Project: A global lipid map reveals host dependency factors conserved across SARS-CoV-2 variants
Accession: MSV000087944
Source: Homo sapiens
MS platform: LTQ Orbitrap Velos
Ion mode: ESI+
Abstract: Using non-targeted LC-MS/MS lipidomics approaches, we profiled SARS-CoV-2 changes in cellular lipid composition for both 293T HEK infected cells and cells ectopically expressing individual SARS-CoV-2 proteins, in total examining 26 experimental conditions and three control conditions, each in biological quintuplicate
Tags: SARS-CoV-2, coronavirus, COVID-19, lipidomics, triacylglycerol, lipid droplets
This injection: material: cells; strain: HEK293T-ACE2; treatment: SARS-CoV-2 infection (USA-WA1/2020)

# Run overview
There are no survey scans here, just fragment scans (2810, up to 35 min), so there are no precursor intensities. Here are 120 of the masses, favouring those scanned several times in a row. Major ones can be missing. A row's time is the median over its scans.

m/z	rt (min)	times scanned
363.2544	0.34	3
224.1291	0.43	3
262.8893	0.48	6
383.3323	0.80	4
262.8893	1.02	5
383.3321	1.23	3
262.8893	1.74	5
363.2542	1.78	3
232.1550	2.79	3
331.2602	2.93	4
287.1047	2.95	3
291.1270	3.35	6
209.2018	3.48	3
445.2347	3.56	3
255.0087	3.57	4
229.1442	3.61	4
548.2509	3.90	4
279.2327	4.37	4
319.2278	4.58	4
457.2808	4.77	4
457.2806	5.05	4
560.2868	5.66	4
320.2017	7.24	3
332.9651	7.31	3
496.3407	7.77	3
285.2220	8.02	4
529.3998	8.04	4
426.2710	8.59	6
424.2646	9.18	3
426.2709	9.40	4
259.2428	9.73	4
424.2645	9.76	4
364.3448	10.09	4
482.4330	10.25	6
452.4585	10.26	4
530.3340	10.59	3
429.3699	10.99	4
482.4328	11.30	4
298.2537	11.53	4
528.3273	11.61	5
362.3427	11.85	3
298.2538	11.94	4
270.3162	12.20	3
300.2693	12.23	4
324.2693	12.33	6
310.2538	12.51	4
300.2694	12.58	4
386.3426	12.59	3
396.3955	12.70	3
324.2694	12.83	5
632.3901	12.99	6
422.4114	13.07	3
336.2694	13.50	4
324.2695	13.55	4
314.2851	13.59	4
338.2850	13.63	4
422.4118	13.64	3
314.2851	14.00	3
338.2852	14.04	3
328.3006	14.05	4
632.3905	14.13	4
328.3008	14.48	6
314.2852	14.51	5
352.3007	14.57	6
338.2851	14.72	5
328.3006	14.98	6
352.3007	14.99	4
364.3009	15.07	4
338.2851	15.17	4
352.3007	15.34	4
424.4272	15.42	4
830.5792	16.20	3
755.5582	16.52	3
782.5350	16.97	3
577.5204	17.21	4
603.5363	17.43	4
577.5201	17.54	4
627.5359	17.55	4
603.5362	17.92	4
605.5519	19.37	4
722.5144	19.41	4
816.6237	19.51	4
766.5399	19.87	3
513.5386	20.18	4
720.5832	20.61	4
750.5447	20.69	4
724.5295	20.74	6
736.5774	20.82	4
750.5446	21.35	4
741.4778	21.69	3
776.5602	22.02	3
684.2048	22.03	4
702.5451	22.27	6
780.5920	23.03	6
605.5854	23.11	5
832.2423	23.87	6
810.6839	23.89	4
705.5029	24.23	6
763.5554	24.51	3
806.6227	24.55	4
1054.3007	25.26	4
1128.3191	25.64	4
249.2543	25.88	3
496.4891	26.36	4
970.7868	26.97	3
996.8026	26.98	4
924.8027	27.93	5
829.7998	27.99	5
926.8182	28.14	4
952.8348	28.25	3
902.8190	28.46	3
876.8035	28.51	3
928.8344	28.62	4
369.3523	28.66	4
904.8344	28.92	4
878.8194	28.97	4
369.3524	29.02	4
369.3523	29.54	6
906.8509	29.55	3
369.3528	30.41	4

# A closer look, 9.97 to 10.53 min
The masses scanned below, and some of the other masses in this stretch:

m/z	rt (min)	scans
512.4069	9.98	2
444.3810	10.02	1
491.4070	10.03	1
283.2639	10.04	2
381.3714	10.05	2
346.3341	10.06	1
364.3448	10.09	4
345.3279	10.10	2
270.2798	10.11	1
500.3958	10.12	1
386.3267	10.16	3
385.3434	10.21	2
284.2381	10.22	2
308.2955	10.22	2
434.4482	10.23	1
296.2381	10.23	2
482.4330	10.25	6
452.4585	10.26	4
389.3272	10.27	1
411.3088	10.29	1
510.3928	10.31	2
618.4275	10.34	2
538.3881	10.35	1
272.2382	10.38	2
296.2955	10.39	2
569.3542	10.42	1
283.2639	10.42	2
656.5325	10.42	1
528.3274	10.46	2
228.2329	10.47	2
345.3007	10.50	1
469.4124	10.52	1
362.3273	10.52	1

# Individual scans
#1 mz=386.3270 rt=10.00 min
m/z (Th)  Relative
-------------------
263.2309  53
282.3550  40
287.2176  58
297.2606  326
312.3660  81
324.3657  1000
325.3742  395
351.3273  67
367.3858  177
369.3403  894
Best ion formula, uncertain: C22H44NO4+. This scan alone may not settle the call. Much of the strong signal is not assigned to this ion.

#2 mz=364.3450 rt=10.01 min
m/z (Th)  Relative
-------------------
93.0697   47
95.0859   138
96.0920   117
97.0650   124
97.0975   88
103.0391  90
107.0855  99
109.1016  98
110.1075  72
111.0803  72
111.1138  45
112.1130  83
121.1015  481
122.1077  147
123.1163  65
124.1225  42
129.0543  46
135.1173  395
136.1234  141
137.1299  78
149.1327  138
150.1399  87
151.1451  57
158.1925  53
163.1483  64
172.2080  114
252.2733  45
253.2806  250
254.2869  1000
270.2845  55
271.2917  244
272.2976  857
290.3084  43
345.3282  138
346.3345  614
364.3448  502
Precursor loses H2O to 346.3345. Low-mass fragments fit 163.1483 C12H19+, 149.1327 C11H17+, 135.1173 C10H15+, 121.1015 C9H13+, 109.1016 C8H13+, 107.0855 C8H11+, 103.0391 C4H7O3+, 97.0650 C6H9O+, 95.0859 C7H11+.

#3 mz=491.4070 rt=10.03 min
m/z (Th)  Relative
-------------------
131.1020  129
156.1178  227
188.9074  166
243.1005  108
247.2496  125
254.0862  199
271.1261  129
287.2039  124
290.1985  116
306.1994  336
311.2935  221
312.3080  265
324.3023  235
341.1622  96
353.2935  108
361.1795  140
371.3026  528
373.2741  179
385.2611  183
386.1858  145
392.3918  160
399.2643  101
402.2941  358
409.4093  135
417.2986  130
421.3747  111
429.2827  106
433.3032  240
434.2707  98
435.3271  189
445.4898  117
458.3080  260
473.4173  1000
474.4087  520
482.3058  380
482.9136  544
Best ion formula, uncertain: C26H55N2O6+. This ion alone may not settle the call. Much of the strong signal is not assigned to this ion.

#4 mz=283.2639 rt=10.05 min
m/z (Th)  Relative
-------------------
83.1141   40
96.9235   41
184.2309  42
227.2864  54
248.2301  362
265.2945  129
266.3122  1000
Best ion formula, uncertain: C18H35O2+. This scan alone may not settle the call. Much of the strong signal is not assigned to this ion.

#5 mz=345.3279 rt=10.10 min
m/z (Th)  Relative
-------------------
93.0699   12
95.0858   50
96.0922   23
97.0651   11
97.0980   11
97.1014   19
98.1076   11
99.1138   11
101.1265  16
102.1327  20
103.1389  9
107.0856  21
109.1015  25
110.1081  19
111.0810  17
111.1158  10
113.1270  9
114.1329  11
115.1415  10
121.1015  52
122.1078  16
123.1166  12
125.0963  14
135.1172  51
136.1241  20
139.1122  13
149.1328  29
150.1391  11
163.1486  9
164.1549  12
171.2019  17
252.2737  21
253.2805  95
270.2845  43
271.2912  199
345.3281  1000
Low-mass fragments fit 149.1328 C11H17+, 139.1122 C9H15O+, 135.1172 C10H15+, 125.0963 C8H13O+, 121.1015 C9H13+, 111.0810 C7H11O+, 109.1015 C8H13+, 107.0856 C8H11+, 97.1014 C7H13+, 97.0651 C6H9O+, 95.0858 C7H11+, 93.0699 C7H9+.

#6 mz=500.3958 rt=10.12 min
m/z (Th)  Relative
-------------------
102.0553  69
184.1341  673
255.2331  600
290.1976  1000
Best ion formula, uncertain: C28H54NO6+.
Annotated peaks:
- 102.0553 C4H8NO2+
- 184.1341 C10H18NO2+
- 255.2331 C16H31O2+
- 290.1976 C14H28NO5+

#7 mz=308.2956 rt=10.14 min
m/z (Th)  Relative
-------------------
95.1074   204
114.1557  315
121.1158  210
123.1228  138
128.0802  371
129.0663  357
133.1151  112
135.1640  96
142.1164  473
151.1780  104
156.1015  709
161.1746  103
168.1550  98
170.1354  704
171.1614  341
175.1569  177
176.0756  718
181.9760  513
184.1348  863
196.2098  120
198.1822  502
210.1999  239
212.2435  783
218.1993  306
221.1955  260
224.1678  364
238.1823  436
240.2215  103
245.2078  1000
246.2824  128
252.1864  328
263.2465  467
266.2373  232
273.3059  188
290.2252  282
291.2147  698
Best ion formula, uncertain: C20H38NO+. This scan alone may not settle the call. Much of the strong signal is not assigned to this ion.

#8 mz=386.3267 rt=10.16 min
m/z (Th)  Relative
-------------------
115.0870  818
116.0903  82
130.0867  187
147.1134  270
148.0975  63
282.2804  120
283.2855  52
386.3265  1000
Best ion formula, uncertain: C22H44NO4+. This scan alone may not settle the call.

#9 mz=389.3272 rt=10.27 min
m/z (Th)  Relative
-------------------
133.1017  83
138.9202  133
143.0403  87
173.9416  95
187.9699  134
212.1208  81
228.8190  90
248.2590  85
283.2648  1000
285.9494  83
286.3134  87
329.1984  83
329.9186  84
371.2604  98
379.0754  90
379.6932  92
[M+H]+ of C22H44O5; a weak lead is 2-[2-(2-hydroxyethoxy)ethoxy]ethyl hexadecanoate, CCCCCCCCCCCCCCCC(=O)OCCOCCOCCO or something close to it. This scan alone may not settle the call.
Annotated peaks:
- 133.1017 C10H13+
- 283.2648 C18H35O2+

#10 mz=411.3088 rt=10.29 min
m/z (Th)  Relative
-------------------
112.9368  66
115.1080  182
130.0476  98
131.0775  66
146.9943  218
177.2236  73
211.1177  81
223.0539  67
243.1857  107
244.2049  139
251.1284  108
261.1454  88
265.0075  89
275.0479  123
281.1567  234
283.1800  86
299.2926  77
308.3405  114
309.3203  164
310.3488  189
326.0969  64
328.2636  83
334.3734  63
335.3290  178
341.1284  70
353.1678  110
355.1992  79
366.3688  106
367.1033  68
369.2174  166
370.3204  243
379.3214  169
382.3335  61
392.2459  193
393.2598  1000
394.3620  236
Appears at about the same time as scan 9, and together they fit one molecule, C22H44O5, as [M+H]+ there and [M+Na]+ here. So this ion is probably C22H44NaO5+.

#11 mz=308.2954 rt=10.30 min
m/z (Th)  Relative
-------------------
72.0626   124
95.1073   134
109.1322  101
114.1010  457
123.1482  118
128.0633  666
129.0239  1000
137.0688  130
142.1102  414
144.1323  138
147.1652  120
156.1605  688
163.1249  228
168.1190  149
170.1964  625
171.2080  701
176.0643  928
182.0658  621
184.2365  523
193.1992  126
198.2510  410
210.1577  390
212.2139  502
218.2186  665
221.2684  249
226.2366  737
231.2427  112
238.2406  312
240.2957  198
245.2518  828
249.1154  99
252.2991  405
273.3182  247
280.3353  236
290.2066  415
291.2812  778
Best ion formula, uncertain: C20H38NO+. This scan alone may not settle the call. Much of the strong signal is not assigned to this ion.

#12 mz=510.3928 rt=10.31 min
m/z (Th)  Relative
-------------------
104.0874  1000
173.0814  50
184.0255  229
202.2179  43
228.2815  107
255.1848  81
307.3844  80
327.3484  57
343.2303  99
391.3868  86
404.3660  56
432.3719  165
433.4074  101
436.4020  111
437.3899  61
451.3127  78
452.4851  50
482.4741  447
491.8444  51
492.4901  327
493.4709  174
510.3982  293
Best ion formula, uncertain: C26H57NO6P+. This scan alone may not settle the call. Much of the strong signal is not assigned to this ion.

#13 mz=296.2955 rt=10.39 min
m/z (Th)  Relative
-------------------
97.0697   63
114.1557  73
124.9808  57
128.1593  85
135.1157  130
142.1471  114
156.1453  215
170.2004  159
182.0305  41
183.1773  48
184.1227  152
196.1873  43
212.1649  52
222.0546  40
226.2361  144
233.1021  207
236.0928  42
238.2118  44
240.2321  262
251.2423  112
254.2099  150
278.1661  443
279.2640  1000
Composition C19H38NO+; not identified further. This scan alone may not settle the call. Much of the strong signal is not assigned to this ion.

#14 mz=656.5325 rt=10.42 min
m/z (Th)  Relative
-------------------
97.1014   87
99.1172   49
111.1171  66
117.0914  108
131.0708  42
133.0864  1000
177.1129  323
[M+NH4]+ of C34H70O10; a weak lead is CCCCCCCCCCCCCCCCOCCOCCOCCOCCOCCOCCOCCOCCOCCO or something close to it. Likely class: Organooxygen compounds.
Annotated peaks:
- 97.1014 C7H13+
- 99.1172 C7H15+
- 111.1171 C8H15+
- 117.0914 C6H13O2+
- 131.0708 C6H11O3+

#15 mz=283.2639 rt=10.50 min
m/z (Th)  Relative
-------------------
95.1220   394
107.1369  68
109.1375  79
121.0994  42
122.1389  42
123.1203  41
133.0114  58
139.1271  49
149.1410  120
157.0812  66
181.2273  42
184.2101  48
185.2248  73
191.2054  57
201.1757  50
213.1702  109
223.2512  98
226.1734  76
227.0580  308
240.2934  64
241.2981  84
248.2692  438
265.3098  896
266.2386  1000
Best ion formula, uncertain: C18H35O2+. This scan alone may not settle the call. Much of the strong signal is not assigned to this ion.

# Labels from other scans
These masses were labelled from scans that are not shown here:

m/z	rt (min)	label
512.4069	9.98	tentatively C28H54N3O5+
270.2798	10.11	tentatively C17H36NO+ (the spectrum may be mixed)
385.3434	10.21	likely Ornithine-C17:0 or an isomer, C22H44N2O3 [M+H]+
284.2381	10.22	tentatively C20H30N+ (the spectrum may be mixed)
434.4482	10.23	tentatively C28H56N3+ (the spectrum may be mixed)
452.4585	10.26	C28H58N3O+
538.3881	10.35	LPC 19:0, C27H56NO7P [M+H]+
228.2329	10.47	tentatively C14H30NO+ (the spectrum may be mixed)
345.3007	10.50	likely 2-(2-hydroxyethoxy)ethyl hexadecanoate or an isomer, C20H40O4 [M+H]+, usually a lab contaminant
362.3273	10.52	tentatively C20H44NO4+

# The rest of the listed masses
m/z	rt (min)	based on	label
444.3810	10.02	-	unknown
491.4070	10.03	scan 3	tentatively C26H55N2O6+ (the spectrum may be mixed)
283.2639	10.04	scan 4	tentatively C18H35O2+ (the spectrum may be mixed)
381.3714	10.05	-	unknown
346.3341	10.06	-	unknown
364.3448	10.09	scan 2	unknown
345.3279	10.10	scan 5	unknown
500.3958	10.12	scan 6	tentatively C28H54NO6+
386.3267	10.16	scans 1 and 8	tentatively C22H44NO4+ (the spectrum may be mixed)
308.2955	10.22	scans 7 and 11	tentatively C20H38NO+ (the spectrum may be mixed)
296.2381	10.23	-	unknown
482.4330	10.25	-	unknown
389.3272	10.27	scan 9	tentatively 2-[2-(2-hydroxyethoxy)ethoxy]ethyl hexadecanoate or an isomer, C22H44O5 [M+H]+, usually a lab contaminant
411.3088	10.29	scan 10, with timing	probably [M+Na]+ of the molecule that gives 389.3272 (C22H44O5), usually a lab contaminant
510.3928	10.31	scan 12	tentatively C26H57NO6P+ (the spectrum may be mixed)
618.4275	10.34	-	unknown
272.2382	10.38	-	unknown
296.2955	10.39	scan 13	probably C19H38NO+ (the spectrum may be mixed)
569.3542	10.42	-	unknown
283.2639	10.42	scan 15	tentatively C18H35O2+ (the spectrum may be mixed)
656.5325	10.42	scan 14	tentatively CCCCCCCCCCCCCCCCOCCOCCOCCOCCOCCOCCOCCOCCOCCO or an isomer, C34H70O10 [M+NH4]+, usually a lab contaminant
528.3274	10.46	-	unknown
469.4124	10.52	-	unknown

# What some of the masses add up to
- At 10.27 min, 2 masses probably come from one molecule, tentatively 2-[2-(2-hydroxyethoxy)ethoxy]ethyl hexadecanoate or an isomer (C22H44O5), usually a lab contaminant: 389.3272 [M+H]+ and 411.3088 [M+Na]+.